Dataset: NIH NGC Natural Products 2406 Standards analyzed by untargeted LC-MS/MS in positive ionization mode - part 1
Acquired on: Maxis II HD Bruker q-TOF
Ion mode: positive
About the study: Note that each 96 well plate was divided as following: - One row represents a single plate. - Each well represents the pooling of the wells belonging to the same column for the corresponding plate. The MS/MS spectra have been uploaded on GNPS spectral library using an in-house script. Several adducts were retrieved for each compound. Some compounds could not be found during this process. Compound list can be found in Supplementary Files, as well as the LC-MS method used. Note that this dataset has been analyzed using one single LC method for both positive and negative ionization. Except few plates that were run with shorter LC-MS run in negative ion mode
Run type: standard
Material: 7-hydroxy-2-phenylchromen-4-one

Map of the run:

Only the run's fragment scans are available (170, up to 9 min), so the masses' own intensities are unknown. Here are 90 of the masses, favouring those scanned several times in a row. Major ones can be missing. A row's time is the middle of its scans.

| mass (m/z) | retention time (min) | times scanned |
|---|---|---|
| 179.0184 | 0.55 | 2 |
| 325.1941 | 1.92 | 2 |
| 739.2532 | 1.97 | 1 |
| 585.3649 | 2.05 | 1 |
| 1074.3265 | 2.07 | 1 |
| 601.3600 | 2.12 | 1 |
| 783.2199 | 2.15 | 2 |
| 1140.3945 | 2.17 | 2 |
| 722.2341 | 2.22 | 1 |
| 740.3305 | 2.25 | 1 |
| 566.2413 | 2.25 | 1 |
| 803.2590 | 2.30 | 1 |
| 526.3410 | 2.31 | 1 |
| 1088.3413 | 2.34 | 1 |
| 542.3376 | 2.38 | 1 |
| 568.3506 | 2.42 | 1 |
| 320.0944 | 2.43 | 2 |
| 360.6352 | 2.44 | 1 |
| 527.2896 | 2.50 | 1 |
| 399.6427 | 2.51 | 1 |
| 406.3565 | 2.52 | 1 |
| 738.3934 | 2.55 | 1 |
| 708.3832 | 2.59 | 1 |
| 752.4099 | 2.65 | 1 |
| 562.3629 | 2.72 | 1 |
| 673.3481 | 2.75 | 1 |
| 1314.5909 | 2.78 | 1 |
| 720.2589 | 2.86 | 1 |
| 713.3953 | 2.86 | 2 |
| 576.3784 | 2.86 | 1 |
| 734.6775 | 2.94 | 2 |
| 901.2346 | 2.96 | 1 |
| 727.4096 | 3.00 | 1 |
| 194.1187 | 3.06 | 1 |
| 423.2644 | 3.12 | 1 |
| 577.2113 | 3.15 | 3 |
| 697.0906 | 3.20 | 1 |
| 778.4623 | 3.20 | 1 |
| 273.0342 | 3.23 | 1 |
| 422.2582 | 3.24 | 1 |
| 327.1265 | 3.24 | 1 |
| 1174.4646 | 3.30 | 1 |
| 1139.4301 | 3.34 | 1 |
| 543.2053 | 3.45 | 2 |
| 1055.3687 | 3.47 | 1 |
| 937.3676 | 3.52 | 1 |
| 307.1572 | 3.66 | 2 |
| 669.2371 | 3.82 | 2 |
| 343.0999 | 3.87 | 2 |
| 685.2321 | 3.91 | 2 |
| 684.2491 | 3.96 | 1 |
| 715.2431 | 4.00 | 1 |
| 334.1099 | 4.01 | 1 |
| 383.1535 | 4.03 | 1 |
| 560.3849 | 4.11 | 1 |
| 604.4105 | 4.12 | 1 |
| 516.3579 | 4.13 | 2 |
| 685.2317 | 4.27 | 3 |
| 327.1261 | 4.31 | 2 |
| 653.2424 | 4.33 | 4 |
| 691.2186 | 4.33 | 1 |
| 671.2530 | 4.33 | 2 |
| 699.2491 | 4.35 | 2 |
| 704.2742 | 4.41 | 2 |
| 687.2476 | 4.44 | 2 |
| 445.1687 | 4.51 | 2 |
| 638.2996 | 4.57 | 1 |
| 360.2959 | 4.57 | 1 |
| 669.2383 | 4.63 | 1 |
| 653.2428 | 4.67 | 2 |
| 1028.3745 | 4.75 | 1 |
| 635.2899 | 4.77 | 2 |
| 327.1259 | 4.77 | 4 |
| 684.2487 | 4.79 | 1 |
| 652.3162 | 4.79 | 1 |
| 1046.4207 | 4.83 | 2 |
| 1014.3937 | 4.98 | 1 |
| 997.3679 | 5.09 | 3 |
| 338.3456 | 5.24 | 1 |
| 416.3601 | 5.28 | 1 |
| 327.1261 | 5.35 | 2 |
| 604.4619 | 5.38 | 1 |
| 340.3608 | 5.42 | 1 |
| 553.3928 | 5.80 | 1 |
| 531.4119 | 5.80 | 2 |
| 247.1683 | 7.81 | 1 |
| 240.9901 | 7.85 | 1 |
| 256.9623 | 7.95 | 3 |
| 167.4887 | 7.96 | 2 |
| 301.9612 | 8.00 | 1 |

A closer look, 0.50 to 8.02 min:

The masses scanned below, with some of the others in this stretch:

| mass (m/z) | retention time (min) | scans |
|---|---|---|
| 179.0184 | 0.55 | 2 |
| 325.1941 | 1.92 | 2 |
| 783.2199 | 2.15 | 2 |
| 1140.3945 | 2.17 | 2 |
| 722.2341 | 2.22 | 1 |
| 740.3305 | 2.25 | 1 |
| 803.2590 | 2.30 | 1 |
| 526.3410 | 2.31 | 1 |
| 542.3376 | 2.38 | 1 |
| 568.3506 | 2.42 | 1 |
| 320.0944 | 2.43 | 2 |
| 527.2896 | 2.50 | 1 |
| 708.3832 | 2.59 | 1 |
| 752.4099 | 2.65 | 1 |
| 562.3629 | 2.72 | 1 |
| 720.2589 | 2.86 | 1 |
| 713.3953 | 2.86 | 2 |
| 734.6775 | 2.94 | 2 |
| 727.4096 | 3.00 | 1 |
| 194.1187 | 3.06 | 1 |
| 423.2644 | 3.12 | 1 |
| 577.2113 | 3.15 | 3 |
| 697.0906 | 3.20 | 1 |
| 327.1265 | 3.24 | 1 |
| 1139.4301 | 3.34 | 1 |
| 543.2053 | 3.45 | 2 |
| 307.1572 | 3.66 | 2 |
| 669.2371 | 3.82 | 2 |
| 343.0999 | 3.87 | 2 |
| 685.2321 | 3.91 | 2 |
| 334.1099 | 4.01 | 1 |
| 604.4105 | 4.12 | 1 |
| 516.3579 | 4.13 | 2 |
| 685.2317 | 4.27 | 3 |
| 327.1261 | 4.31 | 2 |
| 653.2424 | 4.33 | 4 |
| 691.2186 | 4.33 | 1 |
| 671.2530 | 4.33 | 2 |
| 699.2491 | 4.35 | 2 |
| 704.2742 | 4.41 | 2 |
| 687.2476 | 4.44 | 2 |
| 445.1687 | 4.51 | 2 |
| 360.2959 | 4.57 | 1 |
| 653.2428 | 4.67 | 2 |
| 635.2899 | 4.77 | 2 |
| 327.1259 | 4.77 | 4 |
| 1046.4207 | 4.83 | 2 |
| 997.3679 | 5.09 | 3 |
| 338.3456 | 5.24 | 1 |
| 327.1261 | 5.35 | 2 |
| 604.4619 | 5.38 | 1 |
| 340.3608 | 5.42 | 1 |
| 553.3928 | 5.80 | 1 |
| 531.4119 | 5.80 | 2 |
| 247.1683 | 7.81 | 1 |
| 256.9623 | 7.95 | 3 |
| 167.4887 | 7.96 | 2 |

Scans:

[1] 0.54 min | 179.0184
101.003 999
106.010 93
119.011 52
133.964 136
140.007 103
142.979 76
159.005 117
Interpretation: Ion formula probably C4H12NaO2S2+. This scan alone may not settle the call.
Peak assignments:
  101.003: C2H6NaOS+ (loss of C2H6OS)

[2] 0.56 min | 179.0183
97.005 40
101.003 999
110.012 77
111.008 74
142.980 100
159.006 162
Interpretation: Ion formula probably C4H12NaO2S2+. This scan alone may not settle the call.
Peak assignments:
  101.003: C2H6NaOS+ (loss of C2H6OS)

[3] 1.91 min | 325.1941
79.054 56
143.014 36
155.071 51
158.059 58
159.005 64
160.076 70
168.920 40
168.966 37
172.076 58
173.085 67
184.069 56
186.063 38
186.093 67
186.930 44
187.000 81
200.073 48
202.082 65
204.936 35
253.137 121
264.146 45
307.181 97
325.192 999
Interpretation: Ion formula probably C20H25N2O2+.

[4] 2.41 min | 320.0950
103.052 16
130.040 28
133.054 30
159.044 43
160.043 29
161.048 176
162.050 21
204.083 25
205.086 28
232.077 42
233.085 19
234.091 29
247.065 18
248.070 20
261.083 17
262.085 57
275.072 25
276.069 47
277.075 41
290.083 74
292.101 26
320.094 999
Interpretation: Ion formula probably C19H14NO4+.
Peak assignments:
  320.094: C19H14NO4+ precursor
  290.083: C18H12NO3+ (loss of CH2O)
  276.069: C17H10NO3+ (loss of C2H4O)
  275.072: C18H11O3+ (loss of CH3NO)
  262.085: C17H12NO2+ (loss of C2H2O2)
  248.070: C16H10NO2+ (loss of C3H4O2)
  234.091: C16H12NO+ (loss of C3H2O3)
  232.077: C16H10NO+ (loss of C3H4O3)
  159.044: C10H7O2+
  103.052: C8H7+

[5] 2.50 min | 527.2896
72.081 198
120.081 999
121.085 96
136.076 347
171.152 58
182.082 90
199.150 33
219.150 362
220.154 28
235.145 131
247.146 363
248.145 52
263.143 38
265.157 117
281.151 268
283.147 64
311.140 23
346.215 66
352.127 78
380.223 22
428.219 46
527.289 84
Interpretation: [M+H]+ of C28H38N4O6; a weak lead is Val-Phe-Val-Tyr, CC(C)C(N)C(=O)NC(Cc1ccccc1)C(=O)NC(C(=O)NC(Cc1ccc(O)cc1)C(=O)O)C(C)C or something close to it.
Peak assignments:
  527.289: C28H39N4O6+ precursor
  428.219: C23H30N3O5+ (loss of C5H9NO)
  352.127: C19H18N3O4+
  248.145: C18H18N+
  235.145: C13H19N2O2+
  219.150: C13H19N2O+
  182.082: C9H12NO3+
  136.076: C8H10NO+
  120.081: C8H10N+
  72.081: C4H10N+

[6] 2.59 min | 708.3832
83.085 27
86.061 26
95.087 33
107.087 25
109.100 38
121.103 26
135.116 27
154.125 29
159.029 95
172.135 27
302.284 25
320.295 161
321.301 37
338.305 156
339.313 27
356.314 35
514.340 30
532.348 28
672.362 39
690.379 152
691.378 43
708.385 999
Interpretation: [M+H]+ of C33H57NO15; a weak lead is Fumonisin C1, CCCCC(C)C(OC(=O)CC(CC(=O)O)C(=O)O)C(CC(C)CC(O)CCCCC(O)CC(O)CN)OC(=O)CC(CC(=O)O)C(=O)O or something close to it.
Peak assignments:
  708.385: C33H58NO15+ precursor
  672.362: C33H54NO13+ (loss of 2 H2O)
  532.348: C27H50NO9+
  514.340: C27H48NO8+
  356.314: C21H42NO3+
  338.305: C21H40NO2+
  320.295: C21H38NO+
  302.284: C21H36N+
  172.135: C9H18NO2+
  159.029: C6H7O5+
  154.125: C9H16NO+
  135.116: C10H15+
  109.100: C8H13+
  107.087: C8H11+
  95.087: C7H11+
  86.061: C4H8NO+
  83.085: C6H11+
Chance of each structure for C33H57NO15 [M+H]+:
  Fumonisin C1, CCCCC(C)C(OC(=O)CC(CC(=O)O)C(=O)O)C(CC(C)CC(O)CCCCC(O)CC(O)CN)OC(=O)CC(CC(=O)O)C(=O)O: 34%
  CCCCC(C)C(OC(=O)CC(CC(=O)O)C(=O)O)C(CC(C)CC(O)CCCCCC(O)C(O)CN)OC(=O)CC(CC(=O)O)C(=O)O: 18%
  Fumonisin b1, CCCCC(C)C(OC(=O)CC(CC(=O)O)C(=O)O)C(OC(=O)CC(CC(=O)O)C(=O)O)C(C)CC(O)CCCCC(O)CC(O)C(C)N: 16%
  CCCCCC(C)C(OC(=O)CC(CC(=O)O)C(=O)O)C(CC(C)CC(O)CCCCC(O)C(O)CN)OC(=O)CC(CC(=O)O)C(=O)O: 4%
  other: 28%

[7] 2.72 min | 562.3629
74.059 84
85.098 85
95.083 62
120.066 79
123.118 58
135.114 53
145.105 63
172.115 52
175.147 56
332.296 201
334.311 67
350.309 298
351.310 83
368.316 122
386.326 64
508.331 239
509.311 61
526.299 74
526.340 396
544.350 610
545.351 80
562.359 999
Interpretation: Ion formula probably C28H52NO10+.
Peak assignments:
  562.359: C28H52NO10+ precursor
  544.350: C28H50NO9+ (loss of H2O)
  526.340: C28H48NO8+ (loss of 2 H2O)
  509.311: C28H45O8+ (loss of 2 H2O + NH3)
  508.331: C28H46NO7+ (loss of 3 H2O)
  386.326: C22H44NO4+
  368.316: C22H42NO3+
  350.309: C22H40NO2+
  334.311: C22H40NO+
  332.296: C22H38NO+
  175.147: C13H19+
  123.118: C9H15+
  120.066: C4H10NO3+
  74.059: C3H8NO+
Chance of each structure for C28H51NO10 [M+H]+:
  CCCCC(C)C(=O)C(CC(C)CC(O)CCCCCC(O)C(O)C(C)N)OC(=O)CC(CC(=O)O)C(=O)O: 15%
  other: 85%

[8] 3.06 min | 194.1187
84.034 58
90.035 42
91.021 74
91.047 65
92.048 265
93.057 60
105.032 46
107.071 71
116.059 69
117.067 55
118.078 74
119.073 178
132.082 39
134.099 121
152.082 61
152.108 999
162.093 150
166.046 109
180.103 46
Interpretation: Ion formula probably C11H16NO2+.
Peak assignments:
  180.103: C10H14NO2+ (loss of CH2)
  162.093: C10H12NO+ (loss of CH4O)
  152.108: C9H14NO+ (loss of C2H2O)
  105.032: C7H5O+ (loss of C4H11NO)
  92.048: C6H6N+
  90.035: C6H4N+

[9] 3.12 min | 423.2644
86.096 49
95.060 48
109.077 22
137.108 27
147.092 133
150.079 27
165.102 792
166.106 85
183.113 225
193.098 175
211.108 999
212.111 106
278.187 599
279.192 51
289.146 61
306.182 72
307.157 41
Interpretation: C21H35N4O5+; most likely C21H34N4O5 as [M+H]+. No structure assigned. Class: Carboxylic acids and derivatives.
Peak assignments:
  306.182: C16H24N3O3+
  289.146: C17H21O4+
  211.108: C10H15N2O3+
  193.098: C10H13N2O2+
  183.113: C9H15N2O2+
  165.102: C9H13N2O+
  147.092: C9H11N2+
  95.060: C5H7N2+
  86.096: C5H12N+
Chance of each structure for C21H34N4O5 [M+H]+:
  CCc1[nH]c(=O)c(C(C)C)nc1C(=O)NC(CC(C)C)C(=O)NC(C(=O)O)C(C)C: 50%
  CCOC(=O)C(C)NC(=O)C(CC(C)C)NC(=O)c1nc(C(C)C)c(=O)[nH]c1CC (in silico): 3%
  other: 47%

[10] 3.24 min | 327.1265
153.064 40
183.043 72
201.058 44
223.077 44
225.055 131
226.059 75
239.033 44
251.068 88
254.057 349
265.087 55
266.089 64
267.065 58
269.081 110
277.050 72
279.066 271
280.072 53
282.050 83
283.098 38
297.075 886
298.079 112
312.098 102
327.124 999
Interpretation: Ion formula probably C19H19O5+. This scan alone may not settle the call.
Peak assignments:
  327.124: C19H19O5+ precursor
  297.075: C17H13O5+ (loss of C2H6)
  283.098: C17H15O4+ (loss of C2H4O)
  279.066: C17H11O4+
  269.081: C16H13O4+ (loss of C3H6O)
  267.065: C16H11O4+ (loss of C3H8O)
  265.087: C17H13O3+ (loss of C2H6O2)
  251.068: C16H11O3+ (loss of C3H8O2)
  225.055: C14H9O3+
  223.077: C15H11O2+
  183.043: C12H7O2+
Chance of each structure for C19H18O5 [M+H]+:
  Unguinol, CC=C(C)c1cc(O)c(C)c2c1Oc1cc(O)cc(C)c1C(=O)O2: 34%
  other: 66%

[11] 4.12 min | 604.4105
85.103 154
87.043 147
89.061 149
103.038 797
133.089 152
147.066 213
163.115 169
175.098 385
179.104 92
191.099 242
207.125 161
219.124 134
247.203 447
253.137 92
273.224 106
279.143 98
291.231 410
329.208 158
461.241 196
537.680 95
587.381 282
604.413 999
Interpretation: Ion formula probably C31H58NO10+. This scan alone may not settle the call.
Peak assignments:
  604.413: C31H58NO10+ precursor
  587.381: C31H55O10+ (loss of NH3)
  461.241: C22H37O10+
  329.208: C21H29O3+
  291.231: C19H31O2+
  279.143: C12H23O7+
  273.224: C19H29O+
  247.203: C17H27O+
  219.124: C10H19O5+
  207.125: C9H19O5+
  175.098: C8H15O4+
  147.066: C6H11O4+
  103.038: C4H7O3+
  89.061: C4H9O2+
  87.043: C4H7O2+
  85.103: C6H13+
Chance of each structure for C31H54O10 [M+NH4]+:
  CCCCCCCCCc1ccc(OCCOCCOCCOCCOCCOCCOCCOCC(=O)O)cc1: 10%
  other: 90%

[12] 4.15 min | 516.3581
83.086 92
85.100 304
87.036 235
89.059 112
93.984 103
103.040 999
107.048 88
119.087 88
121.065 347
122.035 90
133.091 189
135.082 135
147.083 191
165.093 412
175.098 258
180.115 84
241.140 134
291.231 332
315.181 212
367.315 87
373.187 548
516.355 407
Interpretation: [M+NH4]+ of C27H46O8; a weak lead is CCCCCCCCCc1ccc(OCCOCCOCCOCCOCCOCC(=O)O)cc1 or something close to it. This scan alone may not settle the call.
Peak assignments:
  516.355: C27H50NO8+ precursor
  373.187: C18H29O8+
  315.181: C16H27O6+
  291.231: C19H31O2+
  175.098: C8H15O4+
  165.093: C10H13O2+
  135.082: C9H11O+
  121.065: C8H9O+
  119.087: C9H11+
  107.048: C7H7O+
  103.040: C4H7O3+
  85.100: C6H13+
  83.086: C6H11+
Chance of each structure for C27H46O8 [M+NH4]+:
  CCCCCCCCCc1ccc(OCCOCCOCCOCCOCCOCC(=O)O)cc1: 38%
  CCC(C)CCC(CC)c1ccc(OCCOCCOCCOCCOCCOCC(=O)O)cc1: 7%
  other: 55%

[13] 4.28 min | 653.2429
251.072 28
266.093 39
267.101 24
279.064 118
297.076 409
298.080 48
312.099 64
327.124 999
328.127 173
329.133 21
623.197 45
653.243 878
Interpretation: Ion formula probably C38H37O10+.
Peak assignments:
  653.243: C38H37O10+ precursor
  623.197: C36H31O10+ (loss of C2H6)
  327.124: C19H19O5+
  297.076: C17H13O5+
  279.064: C17H11O4+

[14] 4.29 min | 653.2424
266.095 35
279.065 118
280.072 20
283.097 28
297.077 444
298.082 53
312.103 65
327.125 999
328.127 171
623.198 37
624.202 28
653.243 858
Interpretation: Ion formula probably C38H37O10+.
Peak assignments:
  653.243: C38H37O10+ precursor
  327.125: C19H19O5+
  297.077: C17H13O5+
  279.065: C17H11O4+

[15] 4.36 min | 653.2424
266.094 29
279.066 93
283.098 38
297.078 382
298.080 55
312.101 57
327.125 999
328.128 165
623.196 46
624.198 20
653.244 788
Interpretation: Ion formula probably C38H37O10+.
Peak assignments:
  653.244: C38H37O10+ precursor
  623.196: C36H31O10+ (loss of C2H6)
  297.078: C17H13O5+
  279.066: C17H11O4+

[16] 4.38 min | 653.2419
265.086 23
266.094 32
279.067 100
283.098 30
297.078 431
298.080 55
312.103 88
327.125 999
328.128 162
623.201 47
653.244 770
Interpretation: Ion formula probably C38H37O10+.
Peak assignments:
  653.244: C38H37O10+ precursor
  297.078: C17H13O5+
  279.067: C17H11O4+

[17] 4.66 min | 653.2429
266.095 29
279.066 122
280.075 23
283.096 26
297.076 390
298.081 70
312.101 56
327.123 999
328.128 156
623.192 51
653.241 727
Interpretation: Ion formula probably C38H37O10+.
Peak assignments:
  653.241: C38H37O10+ precursor
  623.192: C36H31O10+ (loss of C2H6)
  327.123: C19H19O5+
  297.076: C17H13O5+
  279.066: C17H11O4+

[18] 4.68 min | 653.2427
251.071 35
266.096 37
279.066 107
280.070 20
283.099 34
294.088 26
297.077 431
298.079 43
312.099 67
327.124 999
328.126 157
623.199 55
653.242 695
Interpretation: Ion formula probably C38H37O10+.
Peak assignments:
  653.242: C38H37O10+ precursor
  327.124: C19H19O5+
  297.077: C17H13O5+
  279.066: C17H11O4+

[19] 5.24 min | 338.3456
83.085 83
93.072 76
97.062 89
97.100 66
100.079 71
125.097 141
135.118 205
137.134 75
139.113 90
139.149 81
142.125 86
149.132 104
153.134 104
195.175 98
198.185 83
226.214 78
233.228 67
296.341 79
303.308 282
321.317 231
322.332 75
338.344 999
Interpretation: A weak lead: FA 22:1 amide, C22H43NO, [M+H]+. This scan alone may not settle the call.
Peak assignments:
  338.344: C22H44NO+ precursor
  321.317: C22H41O+ (loss of NH3)
  303.308: C22H39+ (loss of H2O + NH3)
  198.185: C12H24NO+
  195.175: C13H23O+
  149.132: C11H17+
  139.149: C10H19+
  139.113: C9H15O+
  137.134: C10H17+
  135.118: C10H15+
  125.097: C8H13O+
  97.100: C7H13+
  93.072: C7H9+
  83.085: C6H11+

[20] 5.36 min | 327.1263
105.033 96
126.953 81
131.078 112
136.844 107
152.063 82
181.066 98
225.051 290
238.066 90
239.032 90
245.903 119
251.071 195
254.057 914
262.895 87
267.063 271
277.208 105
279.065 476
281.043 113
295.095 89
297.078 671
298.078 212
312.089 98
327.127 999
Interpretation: Ion formula probably C19H19O5+. This scan alone may not settle the call.
Peak assignments:
  327.127: C19H19O5+ precursor
  297.078: C17H13O5+ (loss of C2H6)
  295.095: C18H15O4+ (loss of CH4O)
  279.065: C17H11O4+
  267.063: C16H11O4+ (loss of C3H8O)
  251.071: C16H11O3+ (loss of C3H8O2)
  181.066: C13H9O+
  105.033: C7H5O+

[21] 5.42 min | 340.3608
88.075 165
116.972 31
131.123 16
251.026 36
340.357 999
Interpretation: C22H46NO+; most likely C22H45NO as [M+H]+. No structure assigned. This scan alone may not settle the call.
Peak assignments:
  340.357: C22H46NO+ precursor
  88.075: C4H10NO+
Chance of each structure for C22H45NO [M+H]+:
  N-octadecylbutanamide, CCCCCCCCCCCCCCCCCCNC(=O)CCC: 38%
  2-methyl-N-octadecylpropanamide, CCCCCCCCCCCCCCCCCCNC(=O)C(C)C: 4%
  other: 58%

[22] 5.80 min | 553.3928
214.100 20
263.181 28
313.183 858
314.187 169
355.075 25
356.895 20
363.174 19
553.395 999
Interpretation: [M+Na]+ of C30H58O5S; probably CCCCCCCCCCCCOC(=O)CCSCCC(=O)OCCCCCCC(O)CCCCC or a near isomer. Class: Carboxylic acids and derivatives. Another ion of the same compound would help confirm this.

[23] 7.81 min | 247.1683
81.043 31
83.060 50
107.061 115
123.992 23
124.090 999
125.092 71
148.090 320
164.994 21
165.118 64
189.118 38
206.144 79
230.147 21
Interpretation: Ion formula probably C12H19N6+. This scan alone may not settle the call. Much of the strong signal is not assigned to this ion.

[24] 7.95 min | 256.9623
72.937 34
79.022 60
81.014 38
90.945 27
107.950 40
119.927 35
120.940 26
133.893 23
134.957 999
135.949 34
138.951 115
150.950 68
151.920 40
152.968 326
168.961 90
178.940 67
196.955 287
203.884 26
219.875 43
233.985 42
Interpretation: Reads as inorganic or metal-containing ion.

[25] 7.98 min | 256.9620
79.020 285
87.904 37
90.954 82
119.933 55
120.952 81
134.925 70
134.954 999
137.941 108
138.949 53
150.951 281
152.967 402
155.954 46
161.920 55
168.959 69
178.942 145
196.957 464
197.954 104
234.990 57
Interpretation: Reads as inorganic or metal-containing ion.

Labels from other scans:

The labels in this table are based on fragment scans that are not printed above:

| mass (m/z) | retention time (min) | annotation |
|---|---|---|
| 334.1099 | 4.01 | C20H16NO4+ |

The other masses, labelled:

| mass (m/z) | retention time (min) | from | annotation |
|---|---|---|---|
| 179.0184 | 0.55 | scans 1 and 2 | tentatively C4H12NaO2S2+ |
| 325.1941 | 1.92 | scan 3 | tentatively C20H25N2O2+ |
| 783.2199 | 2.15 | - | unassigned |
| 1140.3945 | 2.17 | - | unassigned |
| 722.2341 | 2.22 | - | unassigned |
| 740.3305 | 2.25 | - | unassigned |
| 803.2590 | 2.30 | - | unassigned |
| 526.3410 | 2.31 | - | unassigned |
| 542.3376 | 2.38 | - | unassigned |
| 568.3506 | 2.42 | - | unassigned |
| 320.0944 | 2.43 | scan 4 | tentatively C19H14NO4+ |
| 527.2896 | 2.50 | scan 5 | tentatively Val-Phe-Val-Tyr or an isomer, C28H38N4O6 [M+H]+ |
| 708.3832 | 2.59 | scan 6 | tentatively Fumonisin C1 or an isomer, C33H57NO15 [M+H]+ |
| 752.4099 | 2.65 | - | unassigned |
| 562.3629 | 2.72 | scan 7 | tentatively C28H52NO10+ |
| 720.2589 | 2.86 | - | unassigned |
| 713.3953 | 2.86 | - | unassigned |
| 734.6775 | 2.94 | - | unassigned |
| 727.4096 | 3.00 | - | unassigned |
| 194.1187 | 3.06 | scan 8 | tentatively C11H16NO2+ |
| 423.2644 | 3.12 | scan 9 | probably C21H34N4O5 [M+H]+ |
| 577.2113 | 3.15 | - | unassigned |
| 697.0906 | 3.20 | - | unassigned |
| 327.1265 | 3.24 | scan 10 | tentatively C19H19O5+ |
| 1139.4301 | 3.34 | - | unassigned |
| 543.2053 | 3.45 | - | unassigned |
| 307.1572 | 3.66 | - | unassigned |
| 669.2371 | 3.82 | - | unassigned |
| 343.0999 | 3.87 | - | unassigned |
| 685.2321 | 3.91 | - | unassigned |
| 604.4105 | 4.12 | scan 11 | tentatively C31H58NO10+ |
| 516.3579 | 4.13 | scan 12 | tentatively CCCCCCCCCc1ccc(OCCOCCOCCOCCOCCOCC(=O)O)cc1 or an isomer, C27H46O8 [M+NH4]+, usually a lab contaminant |
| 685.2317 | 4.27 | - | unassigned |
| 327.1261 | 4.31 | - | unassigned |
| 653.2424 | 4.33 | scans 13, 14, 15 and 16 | tentatively C38H37O10+ |
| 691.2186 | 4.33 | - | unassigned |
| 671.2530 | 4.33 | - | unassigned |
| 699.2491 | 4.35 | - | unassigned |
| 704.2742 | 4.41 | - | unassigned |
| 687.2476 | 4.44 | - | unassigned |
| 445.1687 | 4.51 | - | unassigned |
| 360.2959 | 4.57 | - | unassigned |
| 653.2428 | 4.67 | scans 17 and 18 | tentatively C38H37O10+ |
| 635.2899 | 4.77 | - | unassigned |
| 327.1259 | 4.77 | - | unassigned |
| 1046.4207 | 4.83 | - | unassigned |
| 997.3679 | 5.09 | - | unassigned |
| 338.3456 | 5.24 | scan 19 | tentatively FA 22:1 amide, C22H43NO [M+H]+, usually a lab contaminant |
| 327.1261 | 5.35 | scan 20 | tentatively C19H19O5+ |
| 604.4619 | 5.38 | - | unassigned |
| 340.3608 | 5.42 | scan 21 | probably C22H45NO [M+H]+ |
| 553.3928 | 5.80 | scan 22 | likely CCCCCCCCCCCCOC(=O)CCSCCC(=O)OCCCCCCC(O)CCCCC or an isomer, C30H58O5S [M+Na]+, usually a lab contaminant |
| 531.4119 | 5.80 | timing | probably [M+H]+ of the molecule that gives 553.3928 (likely CCCCCCCCCCCCOC(=O)CCSCCC(=O)OCCCCCCC(O)CCCCC or an isomer), usually a lab contaminant |
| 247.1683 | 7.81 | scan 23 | tentatively C12H19N6+ (the spectrum may be mixed) |
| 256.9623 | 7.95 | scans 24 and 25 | probably an inorganic or metal-containing ion |
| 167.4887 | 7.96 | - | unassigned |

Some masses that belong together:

- At 5.80 min, 2 masses probably come from one molecule, likely CCCCCCCCCCCCOC(=O)CCSCCC(=O)OCCCCCCC(O)CCCCC or an isomer (C30H58O5S), usually a lab contaminant: 553.3928 [M+Na]+ and 531.4119 [M+H]+.